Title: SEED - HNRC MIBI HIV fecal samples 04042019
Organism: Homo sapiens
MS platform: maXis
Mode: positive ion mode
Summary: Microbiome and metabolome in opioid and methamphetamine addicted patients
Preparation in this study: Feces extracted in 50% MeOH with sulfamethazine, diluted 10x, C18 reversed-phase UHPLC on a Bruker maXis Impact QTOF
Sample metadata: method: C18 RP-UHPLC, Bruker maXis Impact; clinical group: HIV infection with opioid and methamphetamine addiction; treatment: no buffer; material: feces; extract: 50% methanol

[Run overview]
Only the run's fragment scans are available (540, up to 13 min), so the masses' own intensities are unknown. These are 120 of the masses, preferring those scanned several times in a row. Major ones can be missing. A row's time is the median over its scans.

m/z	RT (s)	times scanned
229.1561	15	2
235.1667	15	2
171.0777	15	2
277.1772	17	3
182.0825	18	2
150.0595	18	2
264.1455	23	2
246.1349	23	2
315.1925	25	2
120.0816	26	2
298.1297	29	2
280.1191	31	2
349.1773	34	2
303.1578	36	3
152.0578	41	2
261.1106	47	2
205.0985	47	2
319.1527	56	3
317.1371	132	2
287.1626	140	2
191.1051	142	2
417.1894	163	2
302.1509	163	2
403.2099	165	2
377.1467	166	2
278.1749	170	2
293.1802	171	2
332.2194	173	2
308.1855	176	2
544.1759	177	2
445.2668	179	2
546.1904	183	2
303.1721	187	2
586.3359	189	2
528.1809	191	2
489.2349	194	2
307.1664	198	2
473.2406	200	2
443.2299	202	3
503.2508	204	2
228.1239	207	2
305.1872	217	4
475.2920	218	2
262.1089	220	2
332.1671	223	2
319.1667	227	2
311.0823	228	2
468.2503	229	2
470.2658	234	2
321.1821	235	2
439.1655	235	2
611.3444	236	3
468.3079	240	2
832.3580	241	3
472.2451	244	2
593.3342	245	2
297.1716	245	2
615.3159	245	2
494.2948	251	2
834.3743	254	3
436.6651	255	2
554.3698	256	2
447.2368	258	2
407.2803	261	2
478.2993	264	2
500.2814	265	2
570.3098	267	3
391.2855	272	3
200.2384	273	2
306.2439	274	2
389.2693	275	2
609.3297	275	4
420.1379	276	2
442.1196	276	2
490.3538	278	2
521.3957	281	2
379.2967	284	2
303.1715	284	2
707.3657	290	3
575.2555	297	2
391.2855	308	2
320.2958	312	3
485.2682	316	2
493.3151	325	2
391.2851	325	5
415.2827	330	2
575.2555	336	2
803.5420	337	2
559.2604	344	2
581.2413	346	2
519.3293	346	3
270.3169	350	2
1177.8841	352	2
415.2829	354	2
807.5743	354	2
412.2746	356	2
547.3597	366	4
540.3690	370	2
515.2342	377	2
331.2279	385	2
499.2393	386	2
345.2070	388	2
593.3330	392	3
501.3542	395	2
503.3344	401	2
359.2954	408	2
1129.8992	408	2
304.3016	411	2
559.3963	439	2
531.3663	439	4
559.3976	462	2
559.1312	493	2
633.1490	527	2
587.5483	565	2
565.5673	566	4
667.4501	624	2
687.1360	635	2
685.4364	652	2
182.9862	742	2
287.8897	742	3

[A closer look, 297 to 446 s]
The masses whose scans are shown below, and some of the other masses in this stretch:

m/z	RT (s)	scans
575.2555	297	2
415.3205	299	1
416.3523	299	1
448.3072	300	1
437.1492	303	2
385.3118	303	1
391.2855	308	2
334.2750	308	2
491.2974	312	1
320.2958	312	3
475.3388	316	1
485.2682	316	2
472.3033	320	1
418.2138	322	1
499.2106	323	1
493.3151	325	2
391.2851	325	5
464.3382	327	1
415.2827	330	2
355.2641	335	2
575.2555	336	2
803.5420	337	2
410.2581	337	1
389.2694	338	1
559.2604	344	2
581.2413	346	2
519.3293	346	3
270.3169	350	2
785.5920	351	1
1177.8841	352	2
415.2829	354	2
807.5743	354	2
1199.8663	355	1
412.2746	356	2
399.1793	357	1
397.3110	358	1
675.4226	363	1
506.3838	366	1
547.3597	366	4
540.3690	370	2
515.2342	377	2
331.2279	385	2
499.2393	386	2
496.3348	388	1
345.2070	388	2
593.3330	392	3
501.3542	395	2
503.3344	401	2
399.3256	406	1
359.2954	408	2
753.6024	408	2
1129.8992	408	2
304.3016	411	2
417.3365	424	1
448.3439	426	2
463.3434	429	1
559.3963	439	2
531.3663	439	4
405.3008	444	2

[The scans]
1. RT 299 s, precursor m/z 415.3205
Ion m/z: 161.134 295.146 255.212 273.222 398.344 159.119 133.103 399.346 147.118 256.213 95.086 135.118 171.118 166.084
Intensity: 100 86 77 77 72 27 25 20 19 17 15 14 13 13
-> Ion C27H43O3+, likely [M+H]+ of C27H42O3; structure open. This scan alone may not settle the call.
Peak assignments: 95.086 C7H11+; 133.103 C10H13+; 135.118 C10H15+; 147.118 C11H15+; 161.134 C12H17+; 171.118 C13H15+; 255.212 C19H27+ loss of C8H16O3; 273.222 C19H29O+ loss of C8H14O2
Candidates for C27H42O3 [M+H]+, with the chance of each: C=C1CCC2(OC1)OC1CC3C4CCC5CC(O)CCC5(C)C4CCC3(C)C1C2C 0.18; CC1COC23OC4CC5C6CCC7CC(O)CCC7(C)C6CCC5(C)C4C2(C)C3C1 0.10; none of these 0.72

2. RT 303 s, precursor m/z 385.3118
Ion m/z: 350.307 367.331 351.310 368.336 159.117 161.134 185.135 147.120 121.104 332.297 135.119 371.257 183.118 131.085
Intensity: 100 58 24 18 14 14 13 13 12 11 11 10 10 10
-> Composition C26H41O2+; not identified further. This scan alone may not settle the call. Much of the strong signal is not assigned to this ion.

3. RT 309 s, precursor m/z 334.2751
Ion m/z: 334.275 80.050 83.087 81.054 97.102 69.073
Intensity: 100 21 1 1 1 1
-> [M]+ of C21H36NO2; probably 16-pyridin-1-ium-1-ylhexadecanoic acid, O=C(O)CCCCCCCCCCCCCCC[n+]1ccccc1 or a near isomer.
Peak assignments: 80.050 C5H6N+; 83.087 C6H11+; 97.102 C7H13+; 334.275 C21H36NO2+ precursor

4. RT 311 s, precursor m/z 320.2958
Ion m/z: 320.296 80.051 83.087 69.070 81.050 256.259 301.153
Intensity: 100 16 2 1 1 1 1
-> Ion C21H38NO+, likely [M]+ of C21H38NO; structure open. Likely class: Pyridines and derivatives.
Peak assignments: 69.070 C5H9+; 80.051 C5H6N+; 83.087 C6H11+; 320.296 C21H38NO+ precursor
Candidates for C21H38NO [M]+, with the chance of each: 16-pyridin-1-ium-1-ylhexadecan-1-ol, OCCCCCCCCCCCCCCCC[n+]1ccccc1 0.16; none of these 0.84

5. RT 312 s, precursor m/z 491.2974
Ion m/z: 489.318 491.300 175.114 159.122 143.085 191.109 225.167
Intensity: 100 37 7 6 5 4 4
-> Ion formula probably C26H44NaO7+. This scan alone may not settle the call. Much of the strong signal is not assigned to this ion.

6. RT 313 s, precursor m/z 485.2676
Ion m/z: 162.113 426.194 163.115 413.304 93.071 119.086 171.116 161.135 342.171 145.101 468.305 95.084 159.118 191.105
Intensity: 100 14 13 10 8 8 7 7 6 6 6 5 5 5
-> Mass differences fit C3H9N to 426.194. Low-mass fragments fit 159.118 C12H15+, 119.086 C9H11+, 93.071 C7H9+.

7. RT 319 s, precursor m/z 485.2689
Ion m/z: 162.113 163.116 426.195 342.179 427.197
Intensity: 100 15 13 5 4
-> Ranked ion formulas (unconfirmed): C24H41N2O6S+ 0.09. Mass differences fit C3H9N to 426.195.

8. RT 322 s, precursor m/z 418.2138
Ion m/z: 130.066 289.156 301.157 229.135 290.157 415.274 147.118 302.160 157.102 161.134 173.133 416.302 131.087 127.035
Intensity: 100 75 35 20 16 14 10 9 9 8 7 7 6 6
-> Ion C25H28N3O3+, likely [M+H]+ of C25H27N3O3; structure open.
Peak assignments: 130.066 C9H8N+; 131.087 C10H11+; 147.118 C11H15+; 157.102 C12H13+; 161.134 C12H17+; 173.133 C13H17+; 229.135 C14H17N2O+ loss of C11H11NO2; 289.156 C16H21N2O3+ loss of C9H7N; 301.157 C17H21N2O3+ loss of C8H7N

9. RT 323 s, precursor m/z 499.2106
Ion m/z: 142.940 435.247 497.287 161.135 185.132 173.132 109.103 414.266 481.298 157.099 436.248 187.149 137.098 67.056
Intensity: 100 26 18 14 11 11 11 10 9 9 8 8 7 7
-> Low-mass fragments fit 109.103 C8H13+.

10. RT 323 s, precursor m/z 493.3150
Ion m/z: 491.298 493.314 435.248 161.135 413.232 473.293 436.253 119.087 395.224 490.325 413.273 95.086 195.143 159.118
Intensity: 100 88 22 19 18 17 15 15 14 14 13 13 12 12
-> Low-mass fragments fit 159.118 C12H15+, 119.087 C9H11+, 95.086 C7H11+.

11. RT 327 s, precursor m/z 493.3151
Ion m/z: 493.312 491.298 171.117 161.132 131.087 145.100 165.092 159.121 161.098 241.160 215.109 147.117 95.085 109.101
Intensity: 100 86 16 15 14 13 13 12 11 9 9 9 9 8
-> Ranked ion formulas (unconfirmed): C26H46NaO7+ 0.13. Low-mass fragments fit 147.117 C11H15+, 131.087 C10H11+, 109.101 C8H13+, 95.085 C7H11+.

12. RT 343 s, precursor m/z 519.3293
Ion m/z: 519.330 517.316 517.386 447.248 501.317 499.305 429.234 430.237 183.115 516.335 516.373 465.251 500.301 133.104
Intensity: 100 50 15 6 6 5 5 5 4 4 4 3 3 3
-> Ion formula probably C28H48NaO7+. This scan alone may not settle the call.

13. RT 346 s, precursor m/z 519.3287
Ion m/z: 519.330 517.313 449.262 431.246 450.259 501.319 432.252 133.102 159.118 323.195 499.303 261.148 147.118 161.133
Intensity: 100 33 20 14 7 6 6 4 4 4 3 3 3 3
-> Mass differences fit H2O to 501.319. Low-mass fragments fit 161.133 C12H17+, 159.118 C12H15+, 147.118 C11H15+, 133.102 C10H13+.

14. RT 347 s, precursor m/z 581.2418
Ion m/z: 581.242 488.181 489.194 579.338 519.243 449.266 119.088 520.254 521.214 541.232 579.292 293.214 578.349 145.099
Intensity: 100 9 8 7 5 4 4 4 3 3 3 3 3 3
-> Ion formula probably C33H35FN2NaO5+.
Peak assignments: 119.088 C6H12FO+; 519.243 C32H33FN2NaO2+ loss of CH2O3; 521.214 C32H31FNaO4+ loss of CH4N2O; 541.232 C33H32FNO5+•; 581.242 C33H35FN2NaO5+ precursor

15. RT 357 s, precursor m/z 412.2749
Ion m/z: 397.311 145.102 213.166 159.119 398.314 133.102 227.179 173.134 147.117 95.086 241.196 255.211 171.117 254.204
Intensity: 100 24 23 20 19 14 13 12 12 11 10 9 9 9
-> Low-mass fragments fit 173.134 C13H17+, 147.117 C11H15+, 145.102 C11H13+, 133.102 C10H13+, 95.086 C7H11+.

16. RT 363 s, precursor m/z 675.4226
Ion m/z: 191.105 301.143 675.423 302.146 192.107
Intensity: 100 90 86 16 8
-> Ranked ion formulas (unconfirmed): C33H65NaO10P+ 0.19.

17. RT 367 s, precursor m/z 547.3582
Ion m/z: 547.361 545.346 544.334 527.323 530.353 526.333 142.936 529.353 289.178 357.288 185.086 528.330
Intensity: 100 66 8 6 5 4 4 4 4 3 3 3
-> Ion formula probably C30H52NaO7+. This scan alone may not settle the call.

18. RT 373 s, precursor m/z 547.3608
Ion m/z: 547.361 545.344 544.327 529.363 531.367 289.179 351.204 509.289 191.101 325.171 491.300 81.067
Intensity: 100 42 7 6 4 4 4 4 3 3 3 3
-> Ion formula probably C30H52NaO7+. This scan alone may not settle the call.

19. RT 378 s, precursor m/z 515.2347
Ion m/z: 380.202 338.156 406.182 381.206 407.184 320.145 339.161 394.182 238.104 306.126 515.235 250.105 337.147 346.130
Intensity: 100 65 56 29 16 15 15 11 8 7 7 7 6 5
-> Ion C31H32FN2O4+, likely [M+H]+ of C31H31FN2O4; structure open.
Peak assignments: 238.104 C16H13FN+; 250.105 C17H13FN+; 337.147 C21H21O4+ loss of C10H11FN2; 515.235 C31H32FN2O4+ precursor
Candidates for C31H31FN2O4 [M+H]+, with the chance of each: CC(C)c1c(C(=O)Nc2ccc(O)cc2)c(-c2ccccc2)c(-c2ccc(F)cc2)n1CCCCC(=O)O (in silico) 0.16; none of these 0.84

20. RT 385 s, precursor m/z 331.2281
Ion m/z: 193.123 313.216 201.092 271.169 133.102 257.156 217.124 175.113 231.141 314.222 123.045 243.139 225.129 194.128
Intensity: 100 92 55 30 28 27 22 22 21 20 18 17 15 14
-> Tentatively 11-Hydroxy-THC, CCCCCc1cc(O)c2c(c1)OC(C)(C)C1CCC(CO)=CC21 or a related isomer (C21H30O3, [M+H]+).
Peak assignments: 123.045 C7H7O2+; 133.102 C10H13+ loss of C11H18O3; 175.113 C12H15O+ loss of C9H16O2; 193.123 C12H17O2+ loss of C9H14O; 201.092 C13H13O2+ loss of C8H18O; 217.124 C14H17O2+ loss of C7H14O; 243.139 C16H19O2+ loss of C5H12O; 257.156 C17H21O2+ loss of C4H10O; 271.169 C18H23O2+ loss of C3H8O; 313.216 C21H29O2+ loss of H2O
Candidates for C21H30O3 [M+H]+, with the chance of each: 11-Hydroxy-THC, CCCCCc1cc(O)c2c(c1)OC(C)(C)C1CCC(CO)=CC21 0.37; 7-Hydroxycannabidiol, C=C(C)C1CCC(CO)=CC1c1c(O)cc(CCCCC)cc1O 0.18; 8-Hydroxy-delta-9-THC, CCCCCc1cc(O)c2c(c1)OC(C)(C)C1CC(O)C(C)=CC21 0.11; 6beta-hydroxycannabidiol, C=C(C)C1CC(O)C(C)=CC1c1c(O)cc(CCCCC)cc1O 0.09; CCCCCc1cc(O)c2c(c1)OC(C)(C)C1CC=C(C)C(O)C21 0.04; none of these 0.21

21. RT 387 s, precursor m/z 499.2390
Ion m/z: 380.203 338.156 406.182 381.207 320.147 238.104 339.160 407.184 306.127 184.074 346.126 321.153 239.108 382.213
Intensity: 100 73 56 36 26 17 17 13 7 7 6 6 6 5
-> [M+H]+ of C31H31FN2O3, probably CC(C)c1c(C(=O)Nc2ccccc2)c(-c2ccccc2)c(-c2ccc(F)cc2)n1CCCCC(=O)O.
Peak assignments: 238.104 C16H13FN+; 346.126 C22H17FNO2+ loss of C9H15NO
Candidates for C31H31FN2O3 [M+H]+, with the chance of each: CC(C)c1c(C(=O)Nc2ccccc2)c(-c2ccccc2)c(-c2ccc(F)cc2)n1CCCCC(=O)O 0.74; none of these 0.26

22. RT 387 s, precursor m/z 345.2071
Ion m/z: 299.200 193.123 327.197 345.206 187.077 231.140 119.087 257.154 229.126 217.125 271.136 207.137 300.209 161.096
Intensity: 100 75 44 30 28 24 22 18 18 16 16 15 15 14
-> [M+H]+ of C21H28O4; best candidate, uncertain: 11-Nor-9-carboxy-.DELTA.9-THC, CCCCCc1cc(O)c2c(c1)OC(C)(C)C1CCC(C(=O)O)=CC21.
Peak assignments: 119.087 C9H11+; 161.096 C11H13O+ loss of C10H16O3; 187.077 C12H11O2+ loss of C9H18O2; 193.123 C12H17O2+ loss of C9H12O2; 217.125 C14H17O2+ loss of C7H12O2; 231.140 C15H19O2+ loss of C6H10O2; 257.154 C17H21O2+ loss of C4H8O2; 271.136 C17H19O3+ loss of C4H10O; 299.200 C20H27O2+ loss of CH2O2; 300.209 C20H28O2+•; 327.197 C21H27O3+ loss of H2O; 345.206 C21H29O4+ precursor
Candidates for C21H28O4 [M+H]+, with the chance of each: 11-Nor-9-carboxy-.DELTA.9-THC, CCCCCc1cc(O)c2c(c1)OC(C)(C)C1CCC(C(=O)O)=CC21 0.62; C=C(C)C1CCC(C(=O)O)=CC1c1c(O)cc(CCCCC)cc1O 0.14; none of these 0.24

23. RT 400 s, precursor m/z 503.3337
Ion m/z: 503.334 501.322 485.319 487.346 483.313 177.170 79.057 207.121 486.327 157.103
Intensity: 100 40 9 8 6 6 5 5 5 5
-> Ion C28H48NaO6+, likely [M+Na]+ of C28H48O6; structure open.

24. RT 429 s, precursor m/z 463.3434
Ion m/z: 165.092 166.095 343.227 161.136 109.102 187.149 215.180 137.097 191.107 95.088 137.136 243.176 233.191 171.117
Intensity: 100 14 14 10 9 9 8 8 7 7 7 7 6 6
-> Ion formula probably C28H47O5+. This scan alone may not settle the call.
Peak assignments: 109.102 C8H13+; 137.097 C9H13O+; 165.092 C10H13O2+; 171.117 C13H15+; 187.149 C14H19+; 191.107 C12H15O2+; 215.180 C16H23+; 233.191 C16H25O+; 243.176 C17H23O+

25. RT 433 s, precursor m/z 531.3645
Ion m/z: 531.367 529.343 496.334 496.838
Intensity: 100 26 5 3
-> Ion formula probably C30H52NaO6+. This scan alone may not settle the call.

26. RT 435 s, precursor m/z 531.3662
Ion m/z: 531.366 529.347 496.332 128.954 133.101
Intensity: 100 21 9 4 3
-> Ion formula probably C30H52NaO6+. This scan alone may not settle the call.

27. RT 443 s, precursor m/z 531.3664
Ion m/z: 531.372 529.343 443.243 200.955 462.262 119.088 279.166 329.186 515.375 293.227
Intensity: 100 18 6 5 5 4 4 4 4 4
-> Ion formula probably C30H52NaO6+. This scan alone may not settle the call.

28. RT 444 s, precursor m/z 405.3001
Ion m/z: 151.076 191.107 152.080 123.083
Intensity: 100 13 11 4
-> [M+H]+ of C25H40O4; probably 11'-Carboxy-gamma-chromanol, Cc1c(O)cc2c(c1C)OC(C)(CCCC(C)CCCC(C)CCC(=O)O)CC2 or a near isomer.
Peak assignments: 151.076 C9H11O2+; 191.107 C12H15O2+

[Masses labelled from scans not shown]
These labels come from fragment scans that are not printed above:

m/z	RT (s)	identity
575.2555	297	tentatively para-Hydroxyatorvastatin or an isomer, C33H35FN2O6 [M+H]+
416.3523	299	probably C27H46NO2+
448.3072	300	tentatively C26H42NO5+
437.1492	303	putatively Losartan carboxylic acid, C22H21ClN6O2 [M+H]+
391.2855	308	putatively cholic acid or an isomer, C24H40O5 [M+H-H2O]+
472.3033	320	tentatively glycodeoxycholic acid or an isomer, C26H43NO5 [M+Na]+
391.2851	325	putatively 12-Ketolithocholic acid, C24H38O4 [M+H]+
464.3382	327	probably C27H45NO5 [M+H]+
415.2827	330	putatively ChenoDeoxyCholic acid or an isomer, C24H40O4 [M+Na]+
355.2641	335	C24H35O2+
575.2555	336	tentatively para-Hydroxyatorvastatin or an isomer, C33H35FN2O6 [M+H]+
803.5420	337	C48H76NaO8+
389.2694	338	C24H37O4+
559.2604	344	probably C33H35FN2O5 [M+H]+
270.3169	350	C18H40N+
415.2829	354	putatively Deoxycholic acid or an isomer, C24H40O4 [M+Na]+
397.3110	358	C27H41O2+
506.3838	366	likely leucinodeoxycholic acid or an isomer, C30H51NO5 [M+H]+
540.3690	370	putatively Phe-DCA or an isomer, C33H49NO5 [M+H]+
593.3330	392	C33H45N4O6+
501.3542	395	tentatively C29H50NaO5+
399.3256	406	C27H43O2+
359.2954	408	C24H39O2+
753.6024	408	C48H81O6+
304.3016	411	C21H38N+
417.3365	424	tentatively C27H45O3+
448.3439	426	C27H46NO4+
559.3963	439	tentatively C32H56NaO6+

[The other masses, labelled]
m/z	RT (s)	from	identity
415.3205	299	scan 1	probably C27H42O3 [M+H]+
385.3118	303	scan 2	probably C26H41O2+ (the spectrum may be mixed)
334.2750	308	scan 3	likely 16-pyridin-1-ium-1-ylhexadecanoic acid or an isomer, C21H36NO2 [M]+
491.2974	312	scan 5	tentatively C26H44NaO7+ (the spectrum may be mixed)
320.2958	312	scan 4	probably C21H38NO [M]+
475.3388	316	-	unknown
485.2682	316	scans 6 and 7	unknown
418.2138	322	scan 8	probably C25H27N3O3 [M+H]+
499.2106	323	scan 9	unknown
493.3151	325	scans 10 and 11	unknown
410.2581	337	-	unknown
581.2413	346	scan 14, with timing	probably [M+Na]+ of the molecule that gives 559.2604 (C33H35FN2O5)
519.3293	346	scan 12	tentatively C28H48NaO7+
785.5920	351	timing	probably [2M+H]+ of the molecule that gives 415.2829 (putatively Deoxycholic acid or an isomer)
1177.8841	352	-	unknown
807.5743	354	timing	probably [2M+Na]+ of the molecule that gives 415.2829 (putatively Deoxycholic acid or an isomer)
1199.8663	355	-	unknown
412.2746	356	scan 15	unknown
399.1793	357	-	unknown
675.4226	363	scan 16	unknown
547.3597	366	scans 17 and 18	tentatively C30H52NaO7+
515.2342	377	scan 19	probably C31H31FN2O4 [M+H]+
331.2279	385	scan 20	tentatively 11-Hydroxy-THC or an isomer, C21H30O3 [M+H]+
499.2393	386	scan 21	likely CC(C)c1c(C(=O)Nc2ccccc2)c(-c2ccccc2)c(-c2ccc(F)cc2)n1CCCCC(=O)O, C31H31FN2O3 [M+H]+
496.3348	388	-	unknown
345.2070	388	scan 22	tentatively 11-Nor-9-carboxy-.DELTA.9-THC, C21H28O4 [M+H]+
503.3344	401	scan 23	probably C28H48O6 [M+Na]+
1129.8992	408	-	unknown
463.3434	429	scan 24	tentatively C28H47O5+
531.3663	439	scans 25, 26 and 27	tentatively C30H52NaO6+
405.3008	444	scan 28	likely 11'-Carboxy-gamma-chromanol or an isomer, C25H40O4 [M+H]+

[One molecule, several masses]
- At 344 s, 2 masses probably come from one molecule, C33H35FN2O5: 559.2604 [M+H]+ and 581.2413 [M+Na]+.
- At 354 s, 3 masses probably come from one molecule, putatively Deoxycholic acid or an isomer (C24H40O4): 415.2829 [M+Na]+, 785.5920 [2M+H]+ and 807.5743 [2M+Na]+.